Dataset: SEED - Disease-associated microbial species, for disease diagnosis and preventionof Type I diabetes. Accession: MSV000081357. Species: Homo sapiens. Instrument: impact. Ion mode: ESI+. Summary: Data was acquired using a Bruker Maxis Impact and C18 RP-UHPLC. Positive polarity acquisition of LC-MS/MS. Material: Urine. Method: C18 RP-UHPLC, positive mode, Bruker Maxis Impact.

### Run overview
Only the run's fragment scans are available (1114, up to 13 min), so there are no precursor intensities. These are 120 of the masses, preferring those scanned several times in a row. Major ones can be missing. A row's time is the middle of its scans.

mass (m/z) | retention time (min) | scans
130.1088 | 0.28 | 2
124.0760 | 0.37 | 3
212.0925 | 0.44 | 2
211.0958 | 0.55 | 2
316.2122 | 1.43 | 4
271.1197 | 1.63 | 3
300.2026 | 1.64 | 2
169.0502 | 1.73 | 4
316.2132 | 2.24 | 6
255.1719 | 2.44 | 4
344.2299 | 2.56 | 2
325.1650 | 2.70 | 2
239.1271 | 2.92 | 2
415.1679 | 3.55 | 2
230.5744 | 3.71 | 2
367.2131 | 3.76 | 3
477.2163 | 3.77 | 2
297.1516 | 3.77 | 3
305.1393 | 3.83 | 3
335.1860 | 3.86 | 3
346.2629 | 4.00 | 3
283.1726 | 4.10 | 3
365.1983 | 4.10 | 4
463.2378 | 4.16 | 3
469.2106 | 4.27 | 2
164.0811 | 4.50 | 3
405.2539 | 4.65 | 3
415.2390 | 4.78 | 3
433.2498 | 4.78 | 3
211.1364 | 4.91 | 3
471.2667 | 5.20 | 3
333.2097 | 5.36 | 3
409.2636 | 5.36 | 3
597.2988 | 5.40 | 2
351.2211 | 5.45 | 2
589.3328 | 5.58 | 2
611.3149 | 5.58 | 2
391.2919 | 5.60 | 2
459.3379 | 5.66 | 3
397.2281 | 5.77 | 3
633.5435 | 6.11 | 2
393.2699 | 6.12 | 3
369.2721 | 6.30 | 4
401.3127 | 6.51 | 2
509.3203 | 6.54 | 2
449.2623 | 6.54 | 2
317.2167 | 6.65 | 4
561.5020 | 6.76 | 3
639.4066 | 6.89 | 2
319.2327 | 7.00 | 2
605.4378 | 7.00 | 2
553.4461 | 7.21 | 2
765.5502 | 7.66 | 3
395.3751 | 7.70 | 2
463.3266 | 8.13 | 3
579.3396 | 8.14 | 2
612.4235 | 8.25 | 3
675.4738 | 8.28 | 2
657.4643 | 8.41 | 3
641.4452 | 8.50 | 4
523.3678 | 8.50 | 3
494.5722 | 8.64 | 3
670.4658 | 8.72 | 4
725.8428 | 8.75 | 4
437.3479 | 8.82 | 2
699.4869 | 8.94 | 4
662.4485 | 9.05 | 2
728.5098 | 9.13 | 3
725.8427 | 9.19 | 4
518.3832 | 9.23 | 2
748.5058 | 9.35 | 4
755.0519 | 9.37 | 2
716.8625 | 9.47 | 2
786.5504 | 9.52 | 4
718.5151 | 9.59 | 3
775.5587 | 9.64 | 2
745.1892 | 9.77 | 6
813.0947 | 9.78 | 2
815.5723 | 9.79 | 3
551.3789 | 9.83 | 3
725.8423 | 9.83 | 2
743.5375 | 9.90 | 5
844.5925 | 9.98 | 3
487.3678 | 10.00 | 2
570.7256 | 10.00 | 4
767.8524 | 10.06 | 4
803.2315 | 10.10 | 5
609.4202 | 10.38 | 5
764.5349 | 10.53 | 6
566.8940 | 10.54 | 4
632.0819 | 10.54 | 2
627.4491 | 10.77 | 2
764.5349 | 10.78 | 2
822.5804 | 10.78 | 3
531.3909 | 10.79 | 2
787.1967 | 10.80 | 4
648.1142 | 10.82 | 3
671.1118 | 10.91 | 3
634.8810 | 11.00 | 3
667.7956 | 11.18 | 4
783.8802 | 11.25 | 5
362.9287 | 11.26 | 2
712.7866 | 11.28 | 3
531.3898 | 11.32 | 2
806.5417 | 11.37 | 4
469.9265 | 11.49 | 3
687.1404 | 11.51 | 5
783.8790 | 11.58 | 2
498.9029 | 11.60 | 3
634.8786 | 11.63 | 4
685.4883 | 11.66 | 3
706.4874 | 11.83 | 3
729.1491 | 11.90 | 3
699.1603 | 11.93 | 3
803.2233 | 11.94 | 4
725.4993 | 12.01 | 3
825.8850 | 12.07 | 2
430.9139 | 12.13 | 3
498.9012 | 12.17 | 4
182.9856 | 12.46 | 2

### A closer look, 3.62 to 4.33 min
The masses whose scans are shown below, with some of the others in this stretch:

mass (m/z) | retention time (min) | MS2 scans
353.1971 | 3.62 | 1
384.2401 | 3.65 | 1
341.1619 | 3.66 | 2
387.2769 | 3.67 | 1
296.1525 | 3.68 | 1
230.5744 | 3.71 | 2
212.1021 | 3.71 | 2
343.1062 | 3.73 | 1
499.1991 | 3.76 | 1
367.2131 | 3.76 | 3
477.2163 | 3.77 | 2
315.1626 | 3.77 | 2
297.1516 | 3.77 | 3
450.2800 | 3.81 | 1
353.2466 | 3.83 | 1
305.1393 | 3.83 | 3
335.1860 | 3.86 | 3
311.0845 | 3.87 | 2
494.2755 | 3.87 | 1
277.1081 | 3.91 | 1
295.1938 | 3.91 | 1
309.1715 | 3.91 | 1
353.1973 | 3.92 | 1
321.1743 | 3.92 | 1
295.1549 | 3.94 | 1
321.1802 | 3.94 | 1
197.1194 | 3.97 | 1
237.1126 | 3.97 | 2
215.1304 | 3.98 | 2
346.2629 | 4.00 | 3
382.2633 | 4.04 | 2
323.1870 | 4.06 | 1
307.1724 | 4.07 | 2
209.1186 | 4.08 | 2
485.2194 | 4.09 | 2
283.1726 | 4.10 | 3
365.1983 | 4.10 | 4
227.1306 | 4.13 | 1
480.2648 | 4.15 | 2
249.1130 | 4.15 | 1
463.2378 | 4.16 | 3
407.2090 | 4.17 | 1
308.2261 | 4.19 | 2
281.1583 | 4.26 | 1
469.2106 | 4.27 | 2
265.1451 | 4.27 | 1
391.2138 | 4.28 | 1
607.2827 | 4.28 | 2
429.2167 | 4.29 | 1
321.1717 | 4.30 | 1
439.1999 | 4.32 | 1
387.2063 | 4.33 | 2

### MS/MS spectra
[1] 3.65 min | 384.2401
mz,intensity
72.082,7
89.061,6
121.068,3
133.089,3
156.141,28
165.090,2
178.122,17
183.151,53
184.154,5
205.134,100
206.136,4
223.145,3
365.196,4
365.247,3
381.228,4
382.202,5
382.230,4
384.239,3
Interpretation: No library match. No formula scored well. By mass alone: 89.061 C4H9O2+, 72.082 C4H10N+.

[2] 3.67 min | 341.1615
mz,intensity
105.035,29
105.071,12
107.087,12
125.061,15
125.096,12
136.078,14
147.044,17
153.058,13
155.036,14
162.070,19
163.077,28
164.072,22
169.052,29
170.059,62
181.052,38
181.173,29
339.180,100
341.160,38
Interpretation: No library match. No formula scored well. By mass alone: 107.087 C8H11+.

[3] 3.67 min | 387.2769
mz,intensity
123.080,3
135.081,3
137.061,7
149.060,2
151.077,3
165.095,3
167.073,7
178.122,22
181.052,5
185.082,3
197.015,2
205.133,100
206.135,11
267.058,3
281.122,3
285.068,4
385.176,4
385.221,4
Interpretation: Tentative composition C20H36N4NaO2+.
Peaks:
137.061 C8H9O2+

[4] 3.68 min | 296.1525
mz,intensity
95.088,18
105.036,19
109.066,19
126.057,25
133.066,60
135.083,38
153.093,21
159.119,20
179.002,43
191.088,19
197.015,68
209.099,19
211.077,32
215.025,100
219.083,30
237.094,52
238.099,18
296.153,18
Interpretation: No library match. No formula scored well. By mass alone: 126.057 C6H8NO2+.

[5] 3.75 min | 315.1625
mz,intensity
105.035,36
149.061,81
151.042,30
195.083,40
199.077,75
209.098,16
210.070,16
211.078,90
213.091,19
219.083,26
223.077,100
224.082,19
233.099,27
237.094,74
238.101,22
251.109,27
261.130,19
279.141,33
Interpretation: C19H23O4+; most likely C19H22O4 as [M+H]+. No structure assigned.
Candidates for C19H22O4 [M+H]+, with the chance of each:
Oc1ccc2cc1-c1cc(ccc1O)CCC(O)CC(O)CC2, p=0.35
something else, p=0.65
Peaks:
105.035 C7H5O+
149.061 C9H9O2+ (C10H14O2 lost)
195.083 C14H11O+ (C5H12O3 lost)
199.077 C13H11O2+ (C6H12O2 lost)
209.098 C15H13O+ (C4H10O3 lost)
211.078 C14H11O2+ (C5H12O2 lost)
213.091 C14H13O2+ (C5H10O2 lost)
219.083 C16H11O+
233.099 C17H13O+
237.094 C16H13O2+
251.109 C17H15O2+
261.130 C19H17O+ (3 H2O lost)
279.141 C19H19O2+ (2 H2O lost)

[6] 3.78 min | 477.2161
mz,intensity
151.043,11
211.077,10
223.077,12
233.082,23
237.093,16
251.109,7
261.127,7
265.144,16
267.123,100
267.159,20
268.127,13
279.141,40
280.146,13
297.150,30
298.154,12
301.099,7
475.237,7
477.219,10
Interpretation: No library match. No formula scored well. Neutral losses: C6H12O6 to 297.150.

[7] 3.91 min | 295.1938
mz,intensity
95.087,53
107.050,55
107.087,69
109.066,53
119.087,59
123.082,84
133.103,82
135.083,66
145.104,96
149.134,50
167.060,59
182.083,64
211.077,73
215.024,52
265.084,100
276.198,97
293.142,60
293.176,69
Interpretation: Tentative composition C17H27O4+. This ion alone may not settle the call.
Peaks:
95.087 C7H11+
107.050 C7H7O+ (C10H20O3 lost)
107.087 C8H11+ (C9H16O4 lost)
109.066 C7H9O+ (C10H18O3 lost)
119.087 C9H11+ (C8H16O4 lost)
123.082 C8H11O+ (C9H16O3 lost)
133.103 C10H13+ (C7H14O4 lost)
149.134 C11H17+ (C6H10O4 lost)

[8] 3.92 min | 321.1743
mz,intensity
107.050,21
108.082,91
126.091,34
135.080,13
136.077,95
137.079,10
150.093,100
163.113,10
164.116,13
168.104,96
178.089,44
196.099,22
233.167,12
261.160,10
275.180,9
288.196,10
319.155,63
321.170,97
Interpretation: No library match. Candidate ion formulas, none certain: C17H26N2O2P+ 0.41. By mass alone: 108.082 C7H10N+.

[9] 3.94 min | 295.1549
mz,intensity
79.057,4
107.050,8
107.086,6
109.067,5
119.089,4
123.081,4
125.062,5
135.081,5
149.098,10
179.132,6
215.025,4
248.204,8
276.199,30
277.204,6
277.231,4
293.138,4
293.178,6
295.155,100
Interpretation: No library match. No formula scored well. Neutral losses: C6H10O4 to 149.098. By mass alone: 125.062 C7H9O2+, 107.086 C8H11+.

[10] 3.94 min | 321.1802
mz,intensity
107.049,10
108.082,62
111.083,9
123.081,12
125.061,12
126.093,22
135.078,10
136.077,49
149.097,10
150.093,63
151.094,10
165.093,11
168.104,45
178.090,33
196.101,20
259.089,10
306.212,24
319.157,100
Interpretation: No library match. No formula scored well. By mass alone: 126.093 C7H12NO+, 108.082 C7H10N+.

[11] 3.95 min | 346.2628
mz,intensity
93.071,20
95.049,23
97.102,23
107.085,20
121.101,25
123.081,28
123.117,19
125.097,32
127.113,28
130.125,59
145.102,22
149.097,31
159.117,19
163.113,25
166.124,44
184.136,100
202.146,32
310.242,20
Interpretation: Tentative composition C18H36NO5+. This scan alone may not settle the call.
Peaks:
93.071 C7H9+
95.049 C6H7O+
97.102 C7H13+
107.085 C8H11+
121.101 C9H13+
123.081 C8H11O+
123.117 C9H15+
125.097 C8H13O+
127.113 C8H15O+
130.125 C7H16NO+
145.102 C11H13+
149.097 C10H13O+
159.117 C12H15+
163.113 C11H15O+
166.124 C10H16NO+
202.146 C10H20NO3+ (C8H16O2 lost)

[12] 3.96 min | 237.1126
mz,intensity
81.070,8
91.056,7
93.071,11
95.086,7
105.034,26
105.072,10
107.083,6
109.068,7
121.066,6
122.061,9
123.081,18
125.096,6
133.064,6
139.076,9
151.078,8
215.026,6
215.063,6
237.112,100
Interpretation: C11H18NaO4+; most likely C11H18O4 as [M+Na]+. No structure assigned. This ion alone may not settle the call.
Peaks:
81.070 C6H9+ (C5H9NaO4 lost)
91.056 C7H7+
93.071 C7H9+ (C4H9NaO4 lost)
95.086 C7H11+ (C4H7NaO4 lost)
105.034 C7H5O+
105.072 C8H9+
121.066 C8H9O+
123.081 C8H11O+ (C3H7NaO3 lost)
125.096 C8H13O+ (C3H5NaO3 lost)
139.076 C8H11O2+ (C3H7NaO2 lost)
237.112 C11H18NaO4+ (precursor)

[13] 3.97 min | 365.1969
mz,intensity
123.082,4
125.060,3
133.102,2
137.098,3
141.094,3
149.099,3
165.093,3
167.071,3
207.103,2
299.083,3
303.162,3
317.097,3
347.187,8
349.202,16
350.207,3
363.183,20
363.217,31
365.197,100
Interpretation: Tentative composition C16H33N2O3S2+. This scan alone may not settle the call.

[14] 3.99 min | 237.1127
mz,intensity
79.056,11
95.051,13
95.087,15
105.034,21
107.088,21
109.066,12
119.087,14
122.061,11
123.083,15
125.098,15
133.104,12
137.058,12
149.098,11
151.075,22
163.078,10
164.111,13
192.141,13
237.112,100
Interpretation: Composition C11H18NaO4+; not identified further. This ion alone may not settle the call.

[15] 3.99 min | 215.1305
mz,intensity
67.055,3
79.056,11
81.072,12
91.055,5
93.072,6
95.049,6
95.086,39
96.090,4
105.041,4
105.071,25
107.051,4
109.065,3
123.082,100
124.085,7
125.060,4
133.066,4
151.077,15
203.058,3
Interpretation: Comes out with scan 12, and the two masses fit one molecule, C11H18O4, as [M+Na]+ there and [M+H]+ here. That would make the ion C11H19O4+.
Peaks:
79.056 C6H7+ (C5H12O4 lost)
81.072 C6H9+ (C5H10O4 lost)
91.055 C7H7+
93.072 C7H9+ (C4H10O4 lost)
95.049 C6H7O+ (C5H12O3 lost)
95.086 C7H11+ (C4H8O4 lost)
105.071 C8H9+
123.082 C8H11O+ (C3H8O3 lost)
151.077 C9H11O2+

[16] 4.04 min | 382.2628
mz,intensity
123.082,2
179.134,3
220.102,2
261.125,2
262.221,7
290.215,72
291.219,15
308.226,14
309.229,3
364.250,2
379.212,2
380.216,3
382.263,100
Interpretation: C21H36NO5+; most likely C21H35NO5 as [M+H]+. No structure assigned. This scan alone may not settle the call.
Peaks:
290.215 C18H28NO2+ (C3H8O3 lost)
308.226 C18H30NO3+ (C3H6O2 lost)
382.263 C21H36NO5+ (precursor)

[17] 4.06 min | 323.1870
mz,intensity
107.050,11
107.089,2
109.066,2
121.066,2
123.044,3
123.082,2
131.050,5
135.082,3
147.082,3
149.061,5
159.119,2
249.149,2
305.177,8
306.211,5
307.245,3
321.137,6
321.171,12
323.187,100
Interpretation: Tentative composition C18H27O5+.
Peaks:
107.050 C7H7O+
109.066 C7H9O+
121.066 C8H9O+
123.044 C7H7O2+
123.082 C8H11O+
131.050 C9H7O+ (C9H20O4 lost)
135.082 C9H11O+ (C9H16O4 lost)
147.082 C10H11O+ (C8H16O4 lost)
149.061 C9H9O2+ (C9H18O3 lost)
249.149 C15H21O3+ (C3H6O2 lost)
305.177 C18H25O4+ (H2O lost)
323.187 C18H27O5+ (precursor)

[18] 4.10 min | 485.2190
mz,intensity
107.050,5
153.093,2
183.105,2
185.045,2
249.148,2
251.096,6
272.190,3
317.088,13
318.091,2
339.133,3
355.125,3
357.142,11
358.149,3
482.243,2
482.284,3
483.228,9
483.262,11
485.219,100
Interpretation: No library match. No formula scored well.

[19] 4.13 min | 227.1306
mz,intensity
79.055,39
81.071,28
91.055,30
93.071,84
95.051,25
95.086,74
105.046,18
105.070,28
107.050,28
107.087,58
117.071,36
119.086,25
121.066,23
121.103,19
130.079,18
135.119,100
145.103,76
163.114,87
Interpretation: C12H19O4+; most likely C12H18O4 as [M+H]+. No structure assigned. This scan alone may not settle the call.
Peaks:
79.055 C6H7+ (C6H12O4 lost)
81.071 C6H9+ (C6H10O4 lost)
91.055 C7H7+ (C5H12O4 lost)
93.071 C7H9+ (C5H10O4 lost)
95.051 C6H7O+ (C6H12O3 lost)
95.086 C7H11+ (C5H8O4 lost)
105.070 C8H9+ (C4H10O4 lost)
107.050 C7H7O+ (C5H12O3 lost)
107.087 C8H11+ (C4H8O4 lost)
117.071 C9H9+
119.086 C9H11+ (C3H8O4 lost)
121.066 C8H9O+ (C4H10O3 lost)
121.103 C9H13+ (C3H6O4 lost)
145.103 C11H13+
163.114 C11H15O+ (CH2O2 + H2O lost)

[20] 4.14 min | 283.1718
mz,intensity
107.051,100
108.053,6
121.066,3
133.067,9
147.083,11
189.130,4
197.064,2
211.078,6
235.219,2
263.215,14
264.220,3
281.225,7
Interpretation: Tentative composition C19H23O2+. This scan alone may not settle the call.
Peaks:
107.051 C7H7O+ (C12H16O lost)
133.067 C9H9O+ (C10H14O lost)
147.083 C10H11O+ (C9H12O lost)
211.078 C14H11O2+ (C5H12 lost)

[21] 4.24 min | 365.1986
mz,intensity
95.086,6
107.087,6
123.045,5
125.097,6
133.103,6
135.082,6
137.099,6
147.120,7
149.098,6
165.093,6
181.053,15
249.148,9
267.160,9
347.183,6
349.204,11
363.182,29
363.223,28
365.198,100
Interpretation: Tentative composition C20H29O6+. This spectrum alone may not be enough to confirm it.
Peaks:
95.086 C7H11+
107.087 C8H11+
123.045 C7H7O2+
125.097 C8H13O+
133.103 C10H13+
135.082 C9H11O+
149.098 C10H13O+
165.093 C10H13O2+
249.148 C15H21O3+ (C5H8O3 lost)
267.160 C15H23O4+ (C5H6O2 lost)
347.183 C20H27O5+ (H2O lost)
365.198 C20H29O6+ (precursor)

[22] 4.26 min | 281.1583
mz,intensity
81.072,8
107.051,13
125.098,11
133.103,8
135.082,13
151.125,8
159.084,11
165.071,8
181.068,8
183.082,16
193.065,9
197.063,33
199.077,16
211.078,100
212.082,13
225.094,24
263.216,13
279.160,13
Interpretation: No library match. Candidate ion formulas, none certain: C16H25O2S+ 0.22. Neutral losses: C4H8 to 225.094. By mass alone: 151.125 C9H15N2+, 81.072 C6H9+.

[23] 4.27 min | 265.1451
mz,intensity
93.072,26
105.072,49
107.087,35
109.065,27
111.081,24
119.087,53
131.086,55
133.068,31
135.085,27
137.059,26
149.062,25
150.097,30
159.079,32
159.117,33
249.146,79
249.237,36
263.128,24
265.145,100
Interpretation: Tentative composition C15H21O4+.
Candidates for C15H20O4 [M+H]+, with the chance of each:
C=C1C(=O)OCC1CC=C(C)CC1CC(C)C(=O)O1, p=0.21
something else, p=0.79
Peaks:
105.072 C8H9+ (C7H12O4 lost)
107.087 C8H11+ (C7H10O4 lost)
109.065 C7H9O+ (C8H12O3 lost)
111.081 C7H11O+ (C8H10O3 lost)
119.087 C9H11+ (C6H10O4 lost)
131.086 C10H11+ (C5H10O4 lost)
137.059 C8H9O2+ (C7H12O2 lost)
149.062 C9H9O2+ (C6H12O2 lost)
159.079 C11H11O+ (C4H10O3 lost)
159.117 C12H15+ (C3H6O4 lost)
265.145 C15H21O4+ (precursor)

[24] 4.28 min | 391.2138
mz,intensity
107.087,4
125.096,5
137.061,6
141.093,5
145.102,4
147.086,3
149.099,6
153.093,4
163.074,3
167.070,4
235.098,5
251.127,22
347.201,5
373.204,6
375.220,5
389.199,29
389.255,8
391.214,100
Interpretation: Tentative composition C20H32NaO6+. This scan alone may not settle the call.

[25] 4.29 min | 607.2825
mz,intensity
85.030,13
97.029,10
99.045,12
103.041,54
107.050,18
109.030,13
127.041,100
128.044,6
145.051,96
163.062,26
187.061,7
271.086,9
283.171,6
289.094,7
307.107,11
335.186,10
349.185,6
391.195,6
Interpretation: Tentative composition C31H43O12+. This ion alone may not settle the call.
Peaks:
85.030 C4H5O2+
97.029 C5H5O2+
99.045 C5H7O2+
103.041 C4H7O3+
107.050 C7H7O+
109.030 C6H5O2+
127.041 C6H7O3+
145.051 C6H9O4+
187.061 C8H11O5+
283.171 C19H23O2+
289.094 C12H17O8+
335.186 C19H27O5+
349.185 C16H29O8+
391.195 C18H31O9+

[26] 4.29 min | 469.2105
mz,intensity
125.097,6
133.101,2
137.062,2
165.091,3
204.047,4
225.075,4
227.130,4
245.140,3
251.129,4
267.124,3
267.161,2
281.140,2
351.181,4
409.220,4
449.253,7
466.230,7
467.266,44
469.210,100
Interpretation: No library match. No formula scored well.

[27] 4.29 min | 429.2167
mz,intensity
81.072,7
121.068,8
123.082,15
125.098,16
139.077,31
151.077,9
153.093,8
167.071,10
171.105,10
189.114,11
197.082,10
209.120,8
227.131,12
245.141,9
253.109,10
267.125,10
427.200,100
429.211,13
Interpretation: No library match. Candidate ion formulas, none certain: C27H29N2O3+ 0.27. By mass alone: 81.072 C6H9+.

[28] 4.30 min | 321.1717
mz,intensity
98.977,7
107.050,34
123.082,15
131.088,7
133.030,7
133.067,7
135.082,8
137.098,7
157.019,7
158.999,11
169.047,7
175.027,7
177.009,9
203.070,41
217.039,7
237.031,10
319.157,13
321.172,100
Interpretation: Tentative composition C18H25O5+.

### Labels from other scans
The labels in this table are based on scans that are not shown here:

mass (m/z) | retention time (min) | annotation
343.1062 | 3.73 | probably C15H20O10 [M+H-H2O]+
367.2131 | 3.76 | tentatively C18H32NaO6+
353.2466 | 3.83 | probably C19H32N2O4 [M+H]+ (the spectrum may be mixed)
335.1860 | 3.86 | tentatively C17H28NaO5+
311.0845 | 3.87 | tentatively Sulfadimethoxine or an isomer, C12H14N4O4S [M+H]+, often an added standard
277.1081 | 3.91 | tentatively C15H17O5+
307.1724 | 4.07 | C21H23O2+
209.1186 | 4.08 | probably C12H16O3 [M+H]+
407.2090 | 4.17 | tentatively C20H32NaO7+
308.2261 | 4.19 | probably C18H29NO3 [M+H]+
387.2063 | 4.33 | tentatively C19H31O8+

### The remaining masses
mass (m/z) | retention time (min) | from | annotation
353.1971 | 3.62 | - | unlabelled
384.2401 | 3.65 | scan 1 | unlabelled
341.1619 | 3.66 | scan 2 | unlabelled
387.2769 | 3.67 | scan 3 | tentatively C20H36N4NaO2+
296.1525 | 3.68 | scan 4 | unlabelled
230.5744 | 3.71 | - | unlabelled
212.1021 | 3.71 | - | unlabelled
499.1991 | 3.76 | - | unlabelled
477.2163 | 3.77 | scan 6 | unlabelled
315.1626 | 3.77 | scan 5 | probably C19H22O4 [M+H]+
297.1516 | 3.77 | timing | probably [M+H-H2O]+ of the molecule that gives 315.1626 (C19H22O4)
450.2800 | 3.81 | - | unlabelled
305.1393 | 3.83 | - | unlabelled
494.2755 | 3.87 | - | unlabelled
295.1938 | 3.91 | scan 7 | tentatively C17H27O4+
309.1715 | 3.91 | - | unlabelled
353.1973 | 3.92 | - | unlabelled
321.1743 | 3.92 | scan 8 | unlabelled
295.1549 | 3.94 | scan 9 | unlabelled
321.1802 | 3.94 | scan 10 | unlabelled
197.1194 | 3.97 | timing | probably [M+H-H2O]+ of the molecule that gives 215.1304 (C11H18O4)
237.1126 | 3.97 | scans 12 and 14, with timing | probably [M+Na]+ of the molecule that gives 215.1304 (C11H18O4)
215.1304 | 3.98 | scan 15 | probably C11H18O4 [M+H]+
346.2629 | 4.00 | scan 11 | tentatively C18H36NO5+
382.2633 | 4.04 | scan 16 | probably C21H35NO5 [M+H]+
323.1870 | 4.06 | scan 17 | tentatively C18H27O5+
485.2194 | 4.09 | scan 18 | unlabelled
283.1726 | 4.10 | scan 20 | tentatively C19H23O2+
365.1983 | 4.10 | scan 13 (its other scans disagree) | tentatively C16H33N2O3S2+
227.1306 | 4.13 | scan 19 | probably C12H18O4 [M+H]+
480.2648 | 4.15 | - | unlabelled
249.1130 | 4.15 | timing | probably [M+Na]+ of the molecule that gives 227.1306 (C12H18O4)
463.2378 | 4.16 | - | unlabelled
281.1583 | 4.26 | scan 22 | unlabelled
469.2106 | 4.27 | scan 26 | unlabelled
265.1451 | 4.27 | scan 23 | tentatively C15H21O4+
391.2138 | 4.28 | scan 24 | tentatively C20H32NaO6+
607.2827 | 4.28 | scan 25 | tentatively C31H43O12+
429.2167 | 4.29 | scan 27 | unlabelled
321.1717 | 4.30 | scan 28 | tentatively C18H25O5+
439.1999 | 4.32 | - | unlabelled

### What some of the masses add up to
- At 3.77 min, 2 masses probably come from one molecule, C19H22O4: 315.1626 [M+H]+ and 297.1516 [M+H-H2O]+.
- At 3.98 min, 3 masses probably come from one molecule, C11H18O4: 215.1304 [M+H]+, 237.1126 [M+Na]+ and 197.1194 [M+H-H2O]+.
- At 4.13 min, 2 masses probably come from one molecule, C12H18O4: 227.1306 [M+H]+ and 249.1130 [M+Na]+.